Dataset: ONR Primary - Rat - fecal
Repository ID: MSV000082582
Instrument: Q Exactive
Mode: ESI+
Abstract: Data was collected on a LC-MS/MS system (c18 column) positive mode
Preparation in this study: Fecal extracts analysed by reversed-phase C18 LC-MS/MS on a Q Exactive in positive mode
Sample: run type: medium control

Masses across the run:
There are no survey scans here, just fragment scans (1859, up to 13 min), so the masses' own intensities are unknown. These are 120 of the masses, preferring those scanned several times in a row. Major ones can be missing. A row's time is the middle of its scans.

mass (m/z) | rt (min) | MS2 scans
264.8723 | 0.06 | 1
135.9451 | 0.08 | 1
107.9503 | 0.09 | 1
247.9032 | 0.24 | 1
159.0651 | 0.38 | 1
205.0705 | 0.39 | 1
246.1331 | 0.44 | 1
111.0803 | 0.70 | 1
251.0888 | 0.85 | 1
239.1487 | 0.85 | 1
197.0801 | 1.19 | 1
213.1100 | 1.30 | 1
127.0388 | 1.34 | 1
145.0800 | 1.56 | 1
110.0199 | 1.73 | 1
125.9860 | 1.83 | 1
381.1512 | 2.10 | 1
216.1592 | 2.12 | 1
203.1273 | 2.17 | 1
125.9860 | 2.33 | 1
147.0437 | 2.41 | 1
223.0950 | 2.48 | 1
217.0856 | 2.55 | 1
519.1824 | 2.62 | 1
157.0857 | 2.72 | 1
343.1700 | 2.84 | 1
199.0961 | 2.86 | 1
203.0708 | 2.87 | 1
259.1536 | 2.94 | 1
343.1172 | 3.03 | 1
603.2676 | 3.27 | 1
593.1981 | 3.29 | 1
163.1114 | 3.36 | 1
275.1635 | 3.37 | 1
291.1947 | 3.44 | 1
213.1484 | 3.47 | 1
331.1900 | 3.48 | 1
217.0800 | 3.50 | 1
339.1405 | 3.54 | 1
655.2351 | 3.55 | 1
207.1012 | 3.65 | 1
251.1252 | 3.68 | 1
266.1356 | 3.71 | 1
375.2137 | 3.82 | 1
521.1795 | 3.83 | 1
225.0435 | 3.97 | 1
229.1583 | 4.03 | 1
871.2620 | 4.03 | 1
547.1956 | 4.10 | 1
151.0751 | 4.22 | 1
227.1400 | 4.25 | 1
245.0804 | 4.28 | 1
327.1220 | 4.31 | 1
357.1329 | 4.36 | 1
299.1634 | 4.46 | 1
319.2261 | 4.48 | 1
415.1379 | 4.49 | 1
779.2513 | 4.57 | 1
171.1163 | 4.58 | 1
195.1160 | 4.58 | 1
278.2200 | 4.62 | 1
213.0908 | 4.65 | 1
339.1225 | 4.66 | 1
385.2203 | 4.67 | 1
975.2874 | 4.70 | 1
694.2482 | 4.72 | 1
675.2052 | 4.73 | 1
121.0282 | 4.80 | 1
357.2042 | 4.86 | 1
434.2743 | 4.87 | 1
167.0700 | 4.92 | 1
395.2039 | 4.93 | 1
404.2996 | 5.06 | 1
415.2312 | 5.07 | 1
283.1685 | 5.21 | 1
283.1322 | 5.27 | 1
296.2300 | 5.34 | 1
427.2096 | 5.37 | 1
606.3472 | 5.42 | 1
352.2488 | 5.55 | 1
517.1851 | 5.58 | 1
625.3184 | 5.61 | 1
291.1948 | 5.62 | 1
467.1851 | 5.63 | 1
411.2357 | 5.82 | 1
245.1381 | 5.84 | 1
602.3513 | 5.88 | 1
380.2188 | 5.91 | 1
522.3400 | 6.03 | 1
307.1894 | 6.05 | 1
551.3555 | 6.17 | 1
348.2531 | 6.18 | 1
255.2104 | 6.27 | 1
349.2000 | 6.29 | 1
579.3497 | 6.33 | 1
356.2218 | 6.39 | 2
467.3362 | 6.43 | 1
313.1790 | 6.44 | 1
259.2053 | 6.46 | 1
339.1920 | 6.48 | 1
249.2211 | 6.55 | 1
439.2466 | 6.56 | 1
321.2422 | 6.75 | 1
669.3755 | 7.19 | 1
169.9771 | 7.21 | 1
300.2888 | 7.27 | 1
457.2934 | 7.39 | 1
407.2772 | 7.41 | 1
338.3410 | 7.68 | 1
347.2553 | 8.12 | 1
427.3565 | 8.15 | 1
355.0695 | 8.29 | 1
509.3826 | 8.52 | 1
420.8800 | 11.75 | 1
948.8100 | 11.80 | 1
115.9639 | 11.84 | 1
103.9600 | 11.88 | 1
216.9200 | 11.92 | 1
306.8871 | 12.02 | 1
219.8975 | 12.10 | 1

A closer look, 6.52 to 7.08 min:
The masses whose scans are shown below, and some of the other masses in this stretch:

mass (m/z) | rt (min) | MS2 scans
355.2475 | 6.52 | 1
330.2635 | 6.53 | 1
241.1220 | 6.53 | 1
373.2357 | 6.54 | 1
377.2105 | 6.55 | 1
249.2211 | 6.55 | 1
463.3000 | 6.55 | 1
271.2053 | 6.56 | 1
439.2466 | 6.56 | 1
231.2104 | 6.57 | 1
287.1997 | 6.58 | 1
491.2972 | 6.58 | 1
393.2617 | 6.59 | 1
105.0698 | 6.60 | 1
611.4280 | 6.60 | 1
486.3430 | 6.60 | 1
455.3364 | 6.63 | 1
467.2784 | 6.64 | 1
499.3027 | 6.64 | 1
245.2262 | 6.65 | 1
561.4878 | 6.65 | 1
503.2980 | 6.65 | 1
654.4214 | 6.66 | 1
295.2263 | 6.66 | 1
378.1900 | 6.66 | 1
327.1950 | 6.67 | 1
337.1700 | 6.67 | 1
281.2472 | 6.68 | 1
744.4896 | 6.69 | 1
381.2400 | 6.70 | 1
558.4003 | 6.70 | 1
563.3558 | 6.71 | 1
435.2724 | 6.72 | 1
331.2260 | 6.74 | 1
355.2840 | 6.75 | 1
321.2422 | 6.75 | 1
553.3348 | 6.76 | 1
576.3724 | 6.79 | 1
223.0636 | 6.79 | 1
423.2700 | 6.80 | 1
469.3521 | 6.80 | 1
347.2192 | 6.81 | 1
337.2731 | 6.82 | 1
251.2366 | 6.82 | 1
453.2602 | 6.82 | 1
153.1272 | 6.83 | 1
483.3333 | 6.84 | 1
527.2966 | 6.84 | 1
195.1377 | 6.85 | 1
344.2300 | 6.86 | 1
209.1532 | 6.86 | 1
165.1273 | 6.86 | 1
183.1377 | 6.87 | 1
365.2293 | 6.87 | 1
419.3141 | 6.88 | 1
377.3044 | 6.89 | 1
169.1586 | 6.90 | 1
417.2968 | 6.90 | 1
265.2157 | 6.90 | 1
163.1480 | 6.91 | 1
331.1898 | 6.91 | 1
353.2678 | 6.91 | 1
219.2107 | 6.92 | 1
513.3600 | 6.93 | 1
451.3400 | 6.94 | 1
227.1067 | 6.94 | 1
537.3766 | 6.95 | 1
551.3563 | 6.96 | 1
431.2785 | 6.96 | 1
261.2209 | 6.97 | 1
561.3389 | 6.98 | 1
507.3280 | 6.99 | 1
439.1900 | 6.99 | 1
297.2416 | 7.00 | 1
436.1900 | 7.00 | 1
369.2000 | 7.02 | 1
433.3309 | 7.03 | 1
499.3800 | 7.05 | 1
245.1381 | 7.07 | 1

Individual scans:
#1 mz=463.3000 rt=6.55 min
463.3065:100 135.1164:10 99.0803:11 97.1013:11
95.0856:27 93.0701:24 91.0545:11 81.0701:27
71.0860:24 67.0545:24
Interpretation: Fragments with one fitting formula: 135.1164 C10H15+, 99.0803 C6H11O+, 97.1013 C7H13+, 95.0856 C7H11+, 93.0701 C7H9+, 91.0545 C7H7+, 81.0701 C6H9+, 71.0860 C5H11+, 67.0545 C5H7+. Possible markers: 91.0545 (benzyl or tropylium). Tentative formulas, best first: C22H43N2O8+ 0.44.

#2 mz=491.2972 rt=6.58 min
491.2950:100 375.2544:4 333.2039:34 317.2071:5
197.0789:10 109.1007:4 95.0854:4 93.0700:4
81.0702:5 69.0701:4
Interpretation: C26H44NaO7+; most likely C26H44O7 as [M+Na]+. No structure assigned.
Peak assignments: 491.2950: C26H44NaO7+ (precursor); 333.2039: C18H30NaO4+; 197.0789: C8H14NaO4+; 109.1007: C8H13+; 95.0854: C7H11+; 93.0700: C7H9+; 81.0702: C6H9+; 69.0701: C5H9+

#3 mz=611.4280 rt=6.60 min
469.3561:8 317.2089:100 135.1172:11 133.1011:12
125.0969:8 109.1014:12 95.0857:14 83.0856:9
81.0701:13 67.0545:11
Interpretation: A weak lead: FA 18:3;O, C18H30O3, [2M+Na]+. Another ion of the same compound would help confirm this.
Peak assignments: 317.2089: C18H30NaO3+; 135.1172: C10H15+; 133.1011: C10H13+; 125.0969: C8H13O+; 109.1014: C8H13+; 95.0857: C7H11+; 83.0856: C6H11+; 81.0701: C6H9+; 67.0545: C5H7+

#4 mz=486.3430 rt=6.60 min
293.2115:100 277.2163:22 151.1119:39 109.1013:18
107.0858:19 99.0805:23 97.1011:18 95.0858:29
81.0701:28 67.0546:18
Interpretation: Comes out with scan 2, and the two masses fit one molecule, C26H44O7, as [M+Na]+ there and [M+NH4]+ here. That would make the ion C26H48NO7+.
Peak assignments: 293.2115: C18H29O3+; 277.2163: C18H29O2+; 151.1119: C10H15O+; 109.1013: C8H13+; 107.0858: C8H11+; 99.0805: C6H11O+; 97.1011: C7H13+; 95.0858: C7H11+; 81.0701: C6H9+; 67.0546: C5H7+

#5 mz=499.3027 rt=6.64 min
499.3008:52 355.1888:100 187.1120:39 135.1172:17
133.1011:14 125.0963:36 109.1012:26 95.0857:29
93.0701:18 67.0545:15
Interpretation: Ion formula probably C28H44NaO6+. The call may need more than this one scan.
Peak assignments: 499.3008: C28H44NaO6+ (precursor); 355.1888: C20H28NaO4+; 187.1120: C13H15O+; 135.1172: C10H15+; 133.1011: C10H13+; 125.0963: C8H13O+; 109.1012: C8H13+; 95.0857: C7H11+; 93.0701: C7H9+; 67.0545: C5H7+

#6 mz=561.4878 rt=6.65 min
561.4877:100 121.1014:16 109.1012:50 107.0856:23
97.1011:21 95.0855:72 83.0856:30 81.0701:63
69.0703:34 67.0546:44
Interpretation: The ion is C36H65O4+.
Peak assignments: 561.4877: C36H65O4+ (precursor); 121.1014: C9H13+; 109.1012: C8H13+; 107.0856: C8H11+; 97.1011: C7H13+; 95.0855: C7H11+; 83.0856: C6H11+; 81.0701: C6H9+; 69.0703: C5H9+; 67.0546: C5H7+

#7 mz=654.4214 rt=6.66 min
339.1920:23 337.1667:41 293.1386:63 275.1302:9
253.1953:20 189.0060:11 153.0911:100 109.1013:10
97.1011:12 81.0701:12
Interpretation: Fragments with one fitting formula: 153.0911 C9H13O2+, 109.1013 C8H13+, 97.1011 C7H13+, 81.0701 C6H9+.

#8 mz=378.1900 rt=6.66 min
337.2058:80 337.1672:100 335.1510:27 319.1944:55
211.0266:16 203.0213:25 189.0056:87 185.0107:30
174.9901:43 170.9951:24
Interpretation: No confident match or formula.

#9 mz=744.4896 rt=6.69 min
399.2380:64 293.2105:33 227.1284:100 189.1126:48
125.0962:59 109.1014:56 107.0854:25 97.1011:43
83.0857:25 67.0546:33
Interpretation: Fragments with one fitting formula: 125.0962 C8H13O+, 109.1014 C8H13+, 107.0854 C8H11+, 97.1011 C7H13+, 83.0857 C6H11+, 67.0546 C5H7+. Tentative formulas, best first: C39H70NO12+ 0.13.

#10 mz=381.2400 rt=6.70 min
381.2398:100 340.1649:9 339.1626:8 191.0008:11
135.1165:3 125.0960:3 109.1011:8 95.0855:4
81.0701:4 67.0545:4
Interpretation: Ion formula probably C23H34NaO3+. Another ion of the same compound would help confirm this.
Peak assignments: 381.2398: C23H34NaO3+ (precursor); 135.1165: C10H15+; 125.0960: C8H13O+; 109.1011: C8H13+; 95.0855: C7H11+; 81.0701: C6H9+; 67.0545: C5H7+

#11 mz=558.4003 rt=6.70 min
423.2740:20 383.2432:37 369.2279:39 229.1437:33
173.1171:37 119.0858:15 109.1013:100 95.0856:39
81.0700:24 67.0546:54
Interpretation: Fragments with one fitting formula: 173.1171 C9H17O3+, 119.0858 C9H11+, 109.1013 C8H13+, 95.0856 C7H11+, 81.0700 C6H9+, 67.0546 C5H7+. Tentative formulas, best first: C30H56NO8+ 0.18.

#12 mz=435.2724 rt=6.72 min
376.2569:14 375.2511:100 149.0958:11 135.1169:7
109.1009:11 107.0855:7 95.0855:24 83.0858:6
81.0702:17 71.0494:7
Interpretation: C23H40NaO6+; most likely C23H40O6 as [M+Na]+. No structure assigned.
Peak assignments: 375.2511: C21H36NaO4+ loss of C2H4O2; 149.0958: C10H13O+; 135.1169: C10H15+; 109.1009: C8H13+; 107.0855: C8H11+; 95.0855: C7H11+; 83.0858: C6H11+; 81.0702: C6H9+; 71.0494: C4H7O+
Ranked candidates for C23H40O6 [M+Na]+: 2,4-diacetyloxyheptadec-16-enyl acetate, C=CCCCCCCCCCCCC(CC(COC(C)=O)OC(C)=O)OC(C)=O: 0.23; not listed: 0.77

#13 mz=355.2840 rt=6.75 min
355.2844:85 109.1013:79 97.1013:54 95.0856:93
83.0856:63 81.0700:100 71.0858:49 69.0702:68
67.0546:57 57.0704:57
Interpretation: C21H39O4+; most likely C21H38O4 as [M+H]+. No structure assigned.
Peak assignments: 355.2844: C21H39O4+ (precursor); 109.1013: C8H13+; 97.1013: C7H13+; 95.0856: C7H11+; 83.0856: C6H11+; 81.0700: C6H9+; 71.0858: C5H11+; 69.0702: C5H9+; 67.0546: C5H7+; 57.0704: C4H9+

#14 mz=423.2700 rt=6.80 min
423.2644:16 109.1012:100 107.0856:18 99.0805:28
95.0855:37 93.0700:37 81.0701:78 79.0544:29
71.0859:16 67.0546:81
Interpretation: Fragments with one fitting formula: 109.1012 C8H13+, 107.0856 C8H11+, 99.0805 C6H11O+, 95.0855 C7H11+, 93.0700 C7H9+, 81.0701 C6H9+, 79.0544 C6H7+, 71.0859 C5H11+, 67.0546 C5H7+. Tentative formulas, best first: C19H39N2O8+ 0.10.

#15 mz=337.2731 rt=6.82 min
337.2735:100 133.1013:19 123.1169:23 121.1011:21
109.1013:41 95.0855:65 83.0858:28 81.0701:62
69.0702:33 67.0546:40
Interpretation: Elutes with scan 13, and together they fit one molecule, C21H38O4, as [M+H]+ there and [M+H-H2O]+ here. So this ion is probably C21H37O3+.
Peak assignments: 337.2735: C21H37O3+ (precursor); 133.1013: C10H13+; 123.1169: C9H15+; 121.1011: C9H13+; 109.1013: C8H13+; 95.0855: C7H11+; 83.0858: C6H11+; 81.0701: C6H9+; 69.0702: C5H9+; 67.0546: C5H7+

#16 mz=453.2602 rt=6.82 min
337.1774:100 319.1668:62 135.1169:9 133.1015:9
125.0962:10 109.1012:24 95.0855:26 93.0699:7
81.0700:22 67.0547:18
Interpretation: Ion formula probably C26H38NaO5+.
Peak assignments: 337.1774: C20H26NaO3+; 319.1668: C20H24NaO2+; 135.1169: C10H15+; 133.1015: C10H13+; 125.0962: C8H13O+; 109.1012: C8H13+; 95.0855: C7H11+; 93.0699: C7H9+; 81.0700: C6H9+; 67.0547: C5H7+

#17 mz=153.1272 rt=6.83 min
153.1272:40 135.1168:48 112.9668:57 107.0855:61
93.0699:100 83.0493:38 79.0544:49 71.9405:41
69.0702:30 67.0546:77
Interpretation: The ion is C10H17O+.
Peak assignments: 153.1272: C10H17O+ (precursor); 135.1168: C10H15+ loss of H2O; 107.0855: C8H11+ loss of C2H6O; 93.0699: C7H9+ loss of C3H8O; 83.0493: C5H7O+ loss of C5H10; 79.0544: C6H7+ loss of C4H10O; 69.0702: C5H9+ loss of C5H8O; 67.0546: C5H7+ loss of C5H10O

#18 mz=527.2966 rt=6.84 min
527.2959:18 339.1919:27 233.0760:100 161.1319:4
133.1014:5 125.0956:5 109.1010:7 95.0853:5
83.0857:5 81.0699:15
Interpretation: Fragments with one fitting formula: 125.0956 C8H13O+, 109.1010 C8H13+, 95.0853 C7H11+, 83.0857 C6H11+, 81.0699 C6H9+. Tentative formulas, best first: C26H43N2O9+ 0.09.

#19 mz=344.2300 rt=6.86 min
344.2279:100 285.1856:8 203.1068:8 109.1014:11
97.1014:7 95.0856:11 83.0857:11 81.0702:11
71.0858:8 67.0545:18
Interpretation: Fragments with one fitting formula: 109.1014 C8H13+, 97.1014 C7H13+, 95.0856 C7H11+, 83.0857 C6H11+, 81.0702 C6H9+, 71.0858 C5H11+, 67.0545 C5H7+.

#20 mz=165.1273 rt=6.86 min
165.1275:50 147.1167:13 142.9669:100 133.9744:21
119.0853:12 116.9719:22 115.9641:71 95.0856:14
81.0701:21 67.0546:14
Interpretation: Ion formula probably C11H17O+. Some main peaks are unassigned, so the spectrum may be mixed.

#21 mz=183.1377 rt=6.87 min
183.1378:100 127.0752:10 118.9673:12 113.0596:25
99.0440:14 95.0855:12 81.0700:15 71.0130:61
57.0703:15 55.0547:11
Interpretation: C11H19O2+; most likely C11H18O2 as [M+H]+. No structure assigned.
Peak assignments: 183.1378: C11H19O2+ (precursor); 127.0752: C7H11O2+ loss of C4H8; 113.0596: C6H9O2+ loss of C5H10; 99.0440: C5H7O2+ loss of C6H12; 95.0855: C7H11+ loss of C4H8O2; 81.0700: C6H9+; 71.0130: C3H3O2+; 57.0703: C4H9+; 55.0547: C4H7+
Ranked candidates for C11H18O2 [M+H]+: 2-hexyl-2,3-dihydropyran-4-one, CCCCCCC1CC(=O)C=CO1: 0.18; 4-hexyl-3-hydroxycyclopent-2-en-1-one, CCCCCCC1CC(=O)C=C1O: 0.04; 3-methyl-2-pentyl-2,3-dihydropyran-4-one, CCCCCC1OC=CC(=O)C1C: 0.04; 2-methyl-2-pentyl-3H-pyran-4-one, CCCCCC1(C)CC(=O)C=CO1: 0.04; not listed: 0.70

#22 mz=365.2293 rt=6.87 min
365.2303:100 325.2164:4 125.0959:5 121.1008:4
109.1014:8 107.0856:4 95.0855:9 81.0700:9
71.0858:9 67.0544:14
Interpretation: Ion formula probably C19H34NaO5+. Another ion of the same compound would help confirm this.
Peak assignments: 365.2303: C19H34NaO5+ (precursor); 125.0959: C8H13O+; 121.1008: C9H13+; 109.1014: C8H13+; 107.0856: C8H11+; 95.0855: C7H11+; 81.0700: C6H9+; 71.0858: C5H11+; 67.0544: C5H7+

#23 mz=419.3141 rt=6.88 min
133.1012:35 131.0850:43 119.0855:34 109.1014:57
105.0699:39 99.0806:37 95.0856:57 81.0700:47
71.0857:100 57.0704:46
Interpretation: Ion formula probably C26H43O4+.
Peak assignments: 133.1012: C10H13+; 131.0850: C10H11+; 119.0855: C9H11+; 109.1014: C8H13+; 105.0699: C8H9+; 99.0806: C6H11O+; 95.0856: C7H11+; 81.0700: C6H9+; 71.0857: C5H11+; 57.0704: C4H9+

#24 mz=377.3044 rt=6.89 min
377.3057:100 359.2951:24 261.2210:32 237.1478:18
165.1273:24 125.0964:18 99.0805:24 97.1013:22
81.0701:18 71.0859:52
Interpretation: The ion is C24H41O3+.
Peak assignments: 377.3057: C24H41O3+ (precursor); 359.2951: C24H39O2+ loss of H2O; 261.2210: C18H29O+; 237.1478: C14H21O3+; 165.1273: C11H17O+; 125.0964: C8H13O+; 99.0805: C6H11O+; 97.1013: C7H13+; 81.0701: C6H9+; 71.0859: C5H11+

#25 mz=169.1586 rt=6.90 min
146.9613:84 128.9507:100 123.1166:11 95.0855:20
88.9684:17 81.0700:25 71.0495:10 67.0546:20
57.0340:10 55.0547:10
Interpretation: C11H21O+; most likely C11H20O as [M+H]+. No structure assigned. Some main peaks are unassigned, so the spectrum may be mixed.

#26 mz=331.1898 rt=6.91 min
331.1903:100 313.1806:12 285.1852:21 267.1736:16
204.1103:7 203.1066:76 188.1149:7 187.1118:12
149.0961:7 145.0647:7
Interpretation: [M+H]+ of C20H26O4; probably 15-Hydroxy-7-oxodehydroabietic acid, CC(C)(O)c1ccc2c(c1)C(=O)CC1C(C)(C(=O)O)CCCC21C or a near isomer.
Peak assignments: 331.1903: C20H27O4+ (precursor); 313.1806: C20H25O3+ loss of H2O; 285.1852: C19H25O2+ loss of CH2O2; 267.1736: C19H23O+ loss of CH2O2 + H2O; 203.1066: C13H15O2+; 187.1118: C13H15O+; 149.0961: C10H13O+; 145.0647: C10H9O+
Ranked candidates for C20H26O4 [M+H]+: 15-Hydroxy-7-oxodehydroabietic acid, CC(C)(O)c1ccc2c(c1)C(=O)CC1C(C)(C(=O)O)CCCC21C: 0.21; C=C1C(=O)C23CCC4C(C)(C(=O)O)CCCC4(C)C2=CCC1(O)C3: 0.04; not listed: 0.75

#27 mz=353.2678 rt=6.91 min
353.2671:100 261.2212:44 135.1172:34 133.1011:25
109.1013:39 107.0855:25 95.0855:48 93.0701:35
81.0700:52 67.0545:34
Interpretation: Lipid MG 18:3 (C21H36O4, [M+H]+); chains and positions are not fixed.
Peak assignments: 353.2671: C21H37O4+ (precursor); 261.2212: C18H29O+ loss of C3H8O3; 135.1172: C10H15+; 133.1011: C10H13+; 109.1013: C8H13+; 107.0855: C8H11+; 95.0855: C7H11+; 93.0701: C7H9+; 81.0700: C6H9+; 67.0545: C5H7+

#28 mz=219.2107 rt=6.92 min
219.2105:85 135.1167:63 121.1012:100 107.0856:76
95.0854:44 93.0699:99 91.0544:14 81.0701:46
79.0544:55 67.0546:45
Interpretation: The ion is C16H27+.
Peak assignments: 219.2105: C16H27+ (precursor); 135.1167: C10H15+ loss of C6H12; 121.1012: C9H13+ loss of C7H14; 107.0856: C8H11+; 95.0854: C7H11+; 93.0699: C7H9+; 91.0544: C7H7+; 81.0701: C6H9+; 79.0544: C6H7+; 67.0546: C5H7+

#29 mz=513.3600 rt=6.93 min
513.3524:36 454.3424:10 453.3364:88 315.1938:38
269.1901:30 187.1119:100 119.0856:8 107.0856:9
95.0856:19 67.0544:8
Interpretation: Fragments with one fitting formula: 119.0856 C9H11+, 107.0856 C8H11+, 95.0856 C7H11+, 67.0544 C5H7+.

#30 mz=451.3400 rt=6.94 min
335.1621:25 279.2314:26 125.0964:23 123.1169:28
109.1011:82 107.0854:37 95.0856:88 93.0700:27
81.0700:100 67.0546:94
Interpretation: The ion is C27H47O5+.
Peak assignments: 279.2314: C18H31O2+; 125.0964: C8H13O+; 123.1169: C9H15+; 109.1011: C8H13+; 107.0854: C8H11+; 95.0856: C7H11+; 93.0700: C7H9+; 81.0700: C6H9+; 67.0546: C5H7+

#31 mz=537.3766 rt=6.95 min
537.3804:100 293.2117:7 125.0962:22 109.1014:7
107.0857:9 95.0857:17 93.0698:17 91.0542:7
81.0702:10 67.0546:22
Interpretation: Tentative formulas, best first: C31H53O7+ 0.56. Top candidate: [M+H]+ of C31H52O7. Under C31H53O7+: peaks explained: 293.2117 C18H29O3+, 125.0962 C8H13O+, 109.1014 C8H13+, 107.0857 C8H11+, 95.0857 C7H11+, 93.0698 C7H9+, 91.0542 C7H7+, 81.0702 C6H9+, 67.0546 C5H7+.

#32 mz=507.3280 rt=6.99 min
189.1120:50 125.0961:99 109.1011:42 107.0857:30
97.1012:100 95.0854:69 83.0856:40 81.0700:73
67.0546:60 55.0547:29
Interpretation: Ion formula probably C27H48NaO7+. Another ion of the same compound would help confirm this.
Peak assignments: 189.1120: C9H17O4+; 125.0961: C8H13O+; 109.1011: C8H13+; 107.0857: C8H11+; 97.1012: C7H13+; 95.0854: C7H11+; 83.0856: C6H11+; 81.0700: C6H9+; 67.0546: C5H7+; 55.0547: C4H7+

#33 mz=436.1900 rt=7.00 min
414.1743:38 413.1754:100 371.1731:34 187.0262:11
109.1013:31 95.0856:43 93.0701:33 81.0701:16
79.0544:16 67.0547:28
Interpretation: Fragments with one fitting formula: 109.1013 C8H13+, 95.0856 C7H11+, 93.0701 C7H9+, 81.0701 C6H9+, 79.0544 C6H7+, 67.0547 C5H7+.

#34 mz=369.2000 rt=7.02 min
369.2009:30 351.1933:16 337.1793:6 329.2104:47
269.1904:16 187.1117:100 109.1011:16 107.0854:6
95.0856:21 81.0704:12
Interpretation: Fragments with one fitting formula: 109.1011 C8H13+, 107.0854 C8H11+, 95.0856 C7H11+, 81.0704 C6H9+.

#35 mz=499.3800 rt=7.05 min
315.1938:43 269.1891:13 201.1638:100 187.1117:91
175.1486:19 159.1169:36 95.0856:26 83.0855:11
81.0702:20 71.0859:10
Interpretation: Fragments with one fitting formula: 159.1169 C12H15+, 95.0856 C7H11+, 83.0855 C6H11+, 81.0702 C6H9+, 71.0859 C5H11+.

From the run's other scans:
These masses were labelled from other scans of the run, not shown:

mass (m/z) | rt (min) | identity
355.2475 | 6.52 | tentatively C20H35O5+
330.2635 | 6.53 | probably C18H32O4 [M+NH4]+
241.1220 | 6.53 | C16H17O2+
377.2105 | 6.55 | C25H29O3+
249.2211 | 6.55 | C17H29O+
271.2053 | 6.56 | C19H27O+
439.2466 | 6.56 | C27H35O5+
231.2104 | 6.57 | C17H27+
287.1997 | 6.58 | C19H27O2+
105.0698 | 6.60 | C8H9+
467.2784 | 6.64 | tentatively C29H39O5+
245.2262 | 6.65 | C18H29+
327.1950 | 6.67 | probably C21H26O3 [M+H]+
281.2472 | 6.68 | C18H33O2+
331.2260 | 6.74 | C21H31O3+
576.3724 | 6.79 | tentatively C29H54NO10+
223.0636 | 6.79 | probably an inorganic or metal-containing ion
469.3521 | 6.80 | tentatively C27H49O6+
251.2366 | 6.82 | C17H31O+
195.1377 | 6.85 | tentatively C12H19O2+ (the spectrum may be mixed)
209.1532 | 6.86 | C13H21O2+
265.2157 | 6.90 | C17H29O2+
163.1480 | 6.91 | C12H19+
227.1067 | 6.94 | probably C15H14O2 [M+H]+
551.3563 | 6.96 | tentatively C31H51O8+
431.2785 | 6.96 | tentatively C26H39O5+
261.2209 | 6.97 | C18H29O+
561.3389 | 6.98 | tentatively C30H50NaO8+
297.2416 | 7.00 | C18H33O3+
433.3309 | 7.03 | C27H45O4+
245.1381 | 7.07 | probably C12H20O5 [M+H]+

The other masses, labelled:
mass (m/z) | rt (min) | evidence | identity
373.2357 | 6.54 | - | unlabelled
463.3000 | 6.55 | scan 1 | unlabelled
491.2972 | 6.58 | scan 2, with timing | probably [M+Na]+ of the molecule that gives 486.3430 (C26H44O7)
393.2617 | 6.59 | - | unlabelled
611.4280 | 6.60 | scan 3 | tentatively FA 18:3;O, C18H30O3 [2M+Na]+
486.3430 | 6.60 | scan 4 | probably C26H44O7 [M+NH4]+
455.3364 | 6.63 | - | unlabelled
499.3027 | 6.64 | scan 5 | tentatively C28H44NaO6+
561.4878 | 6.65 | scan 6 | C36H65O4+
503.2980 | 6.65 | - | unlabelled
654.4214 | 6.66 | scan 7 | unlabelled
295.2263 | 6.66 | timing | probably [M+H]+ of the molecule that gives 611.4280 (tentatively FA 18:3;O)
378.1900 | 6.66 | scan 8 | unlabelled
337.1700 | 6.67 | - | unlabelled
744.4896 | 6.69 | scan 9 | unlabelled
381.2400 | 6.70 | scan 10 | tentatively C23H34NaO3+
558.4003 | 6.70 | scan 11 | unlabelled
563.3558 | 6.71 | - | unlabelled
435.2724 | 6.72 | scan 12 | probably C23H40O6 [M+Na]+
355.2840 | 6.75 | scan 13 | probably C21H38O4 [M+H]+
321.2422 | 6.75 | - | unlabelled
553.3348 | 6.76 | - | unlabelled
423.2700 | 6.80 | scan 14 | unlabelled
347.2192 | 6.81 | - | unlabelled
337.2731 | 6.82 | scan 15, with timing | probably [M+H-H2O]+ of the molecule that gives 355.2840 (C21H38O4)
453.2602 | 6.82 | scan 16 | tentatively C26H38NaO5+
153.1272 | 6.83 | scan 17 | C10H17O+
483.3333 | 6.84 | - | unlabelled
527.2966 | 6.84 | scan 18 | unlabelled
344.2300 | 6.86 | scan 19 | unlabelled
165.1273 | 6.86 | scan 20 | tentatively C11H17O+ (the spectrum may be mixed)
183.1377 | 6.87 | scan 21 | probably C11H18O2 [M+H]+
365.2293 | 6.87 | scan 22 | tentatively C19H34NaO5+
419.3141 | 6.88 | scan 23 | tentatively C26H43O4+
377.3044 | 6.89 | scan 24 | C24H41O3+
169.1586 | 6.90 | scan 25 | probably C11H20O [M+H]+ (the spectrum may be mixed)
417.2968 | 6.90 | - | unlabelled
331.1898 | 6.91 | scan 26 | likely 15-Hydroxy-7-oxodehydroabietic acid or an isomer, C20H26O4 [M+H]+
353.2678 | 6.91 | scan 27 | MG 18:3, C21H36O4 [M+H]+
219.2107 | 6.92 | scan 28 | C16H27+
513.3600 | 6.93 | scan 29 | unlabelled
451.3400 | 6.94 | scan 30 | C27H47O5+
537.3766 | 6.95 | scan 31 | unlabelled
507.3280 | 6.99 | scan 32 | tentatively C27H48NaO7+
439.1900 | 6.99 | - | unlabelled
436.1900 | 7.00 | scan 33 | unlabelled
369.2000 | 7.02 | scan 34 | unlabelled
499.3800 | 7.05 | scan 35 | unlabelled

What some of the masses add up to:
- At 6.60 min, 2 masses probably come from one molecule, tentatively FA 18:3;O (C18H30O3): 611.4280 [2M+Na]+ and 295.2263 [M+H]+.
- At 6.60 min, 2 masses probably come from one molecule, C26H44O7: 486.3430 [M+NH4]+ and 491.2972 [M+Na]+.
- At 6.75 min, 2 masses probably come from one molecule, C21H38O4: 355.2840 [M+H]+ and 337.2731 [M+H-H2O]+.